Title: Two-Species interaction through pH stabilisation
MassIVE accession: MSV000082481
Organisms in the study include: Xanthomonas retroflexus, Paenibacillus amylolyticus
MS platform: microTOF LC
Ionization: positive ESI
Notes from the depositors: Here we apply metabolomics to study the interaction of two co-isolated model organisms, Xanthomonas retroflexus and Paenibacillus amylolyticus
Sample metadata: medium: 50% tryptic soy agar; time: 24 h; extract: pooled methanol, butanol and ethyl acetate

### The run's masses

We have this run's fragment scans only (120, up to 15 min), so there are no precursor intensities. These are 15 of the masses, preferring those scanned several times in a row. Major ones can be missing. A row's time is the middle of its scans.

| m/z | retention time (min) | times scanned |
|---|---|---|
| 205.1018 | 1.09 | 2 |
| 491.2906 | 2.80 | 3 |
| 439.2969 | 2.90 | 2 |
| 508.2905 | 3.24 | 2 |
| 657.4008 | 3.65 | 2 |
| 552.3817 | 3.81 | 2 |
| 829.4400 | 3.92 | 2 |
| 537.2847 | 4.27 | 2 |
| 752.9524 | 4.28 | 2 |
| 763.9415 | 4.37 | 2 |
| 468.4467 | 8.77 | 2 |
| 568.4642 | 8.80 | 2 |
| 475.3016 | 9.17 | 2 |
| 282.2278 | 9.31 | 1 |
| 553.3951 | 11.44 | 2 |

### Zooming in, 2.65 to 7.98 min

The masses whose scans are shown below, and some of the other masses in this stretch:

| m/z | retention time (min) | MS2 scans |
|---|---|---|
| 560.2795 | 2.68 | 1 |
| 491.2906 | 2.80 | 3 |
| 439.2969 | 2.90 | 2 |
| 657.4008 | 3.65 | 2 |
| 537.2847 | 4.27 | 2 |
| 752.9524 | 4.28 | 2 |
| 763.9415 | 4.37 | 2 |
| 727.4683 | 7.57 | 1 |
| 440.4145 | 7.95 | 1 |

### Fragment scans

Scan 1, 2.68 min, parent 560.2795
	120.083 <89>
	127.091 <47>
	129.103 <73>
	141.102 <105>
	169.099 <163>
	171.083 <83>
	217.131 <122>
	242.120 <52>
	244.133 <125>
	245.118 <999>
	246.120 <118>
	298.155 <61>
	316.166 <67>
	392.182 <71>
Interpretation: [M+H]+ of C27H37N5O8; probably CC(N)C(=O)N1CCCC1C(=O)NC(Cc1ccccc1)C(=O)N1CCCC1C(=O)NC(CCC(=O)O)C(=O)O or a near isomer. Class: Polypeptides.
Assigned peaks: 120.083 = C8H10N+ | 129.103 = C6H13N2O+ | 141.102 = C7H13N2O+ | 169.099 = C8H13N2O2+ | 171.083 = C12H11O+ | 217.131 = C8H17N4O3+ | 242.120 = C15H16NO2+ | 245.118 = C15H17O3+

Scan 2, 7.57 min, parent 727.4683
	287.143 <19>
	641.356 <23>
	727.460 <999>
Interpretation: Tentative composition C37H68NaO12+. Another ion of the same compound would help confirm this.
Assigned peaks: 641.356 = C31H54NaO12+ loss of C6H14 | 727.460 = precursor

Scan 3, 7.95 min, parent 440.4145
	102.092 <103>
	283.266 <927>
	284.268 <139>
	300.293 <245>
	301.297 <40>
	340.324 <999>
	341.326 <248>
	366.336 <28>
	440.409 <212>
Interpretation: Likely formula C27H53NO3 ([M+H]+, ion C27H54NO3+).
Assigned peaks: 102.092 = C5H12NO+ | 283.266 = C18H35O2+ | 300.293 = C18H38NO2+ | 340.324 = C21H42NO2+ | 440.409 = precursor
Chance of each structure for C27H53NO3 [M+H]+: CCCCCCCCCCCCCCCC(=O)OCCN1C(C)(C)CC(O)CC1(C)C (in silico) 0.22 | other 0.78

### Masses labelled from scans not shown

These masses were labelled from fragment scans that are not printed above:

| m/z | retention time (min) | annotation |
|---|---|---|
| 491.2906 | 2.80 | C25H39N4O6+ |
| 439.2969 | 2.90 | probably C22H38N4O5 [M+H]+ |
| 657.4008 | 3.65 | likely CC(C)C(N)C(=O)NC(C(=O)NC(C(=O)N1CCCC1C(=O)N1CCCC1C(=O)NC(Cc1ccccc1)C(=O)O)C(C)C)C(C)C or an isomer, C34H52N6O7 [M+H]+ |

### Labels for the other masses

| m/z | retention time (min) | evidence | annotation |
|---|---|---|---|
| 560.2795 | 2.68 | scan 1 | likely CC(N)C(=O)N1CCCC1C(=O)NC(Cc1ccccc1)C(=O)N1CCCC1C(=O)NC(CCC(=O)O)C(=O)O or an isomer, C27H37N5O8 [M+H]+ |
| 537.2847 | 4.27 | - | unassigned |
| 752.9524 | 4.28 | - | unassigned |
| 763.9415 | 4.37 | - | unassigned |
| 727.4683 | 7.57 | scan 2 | tentatively C37H68NaO12+ |
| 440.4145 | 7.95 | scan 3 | probably C27H53NO3 [M+H]+ |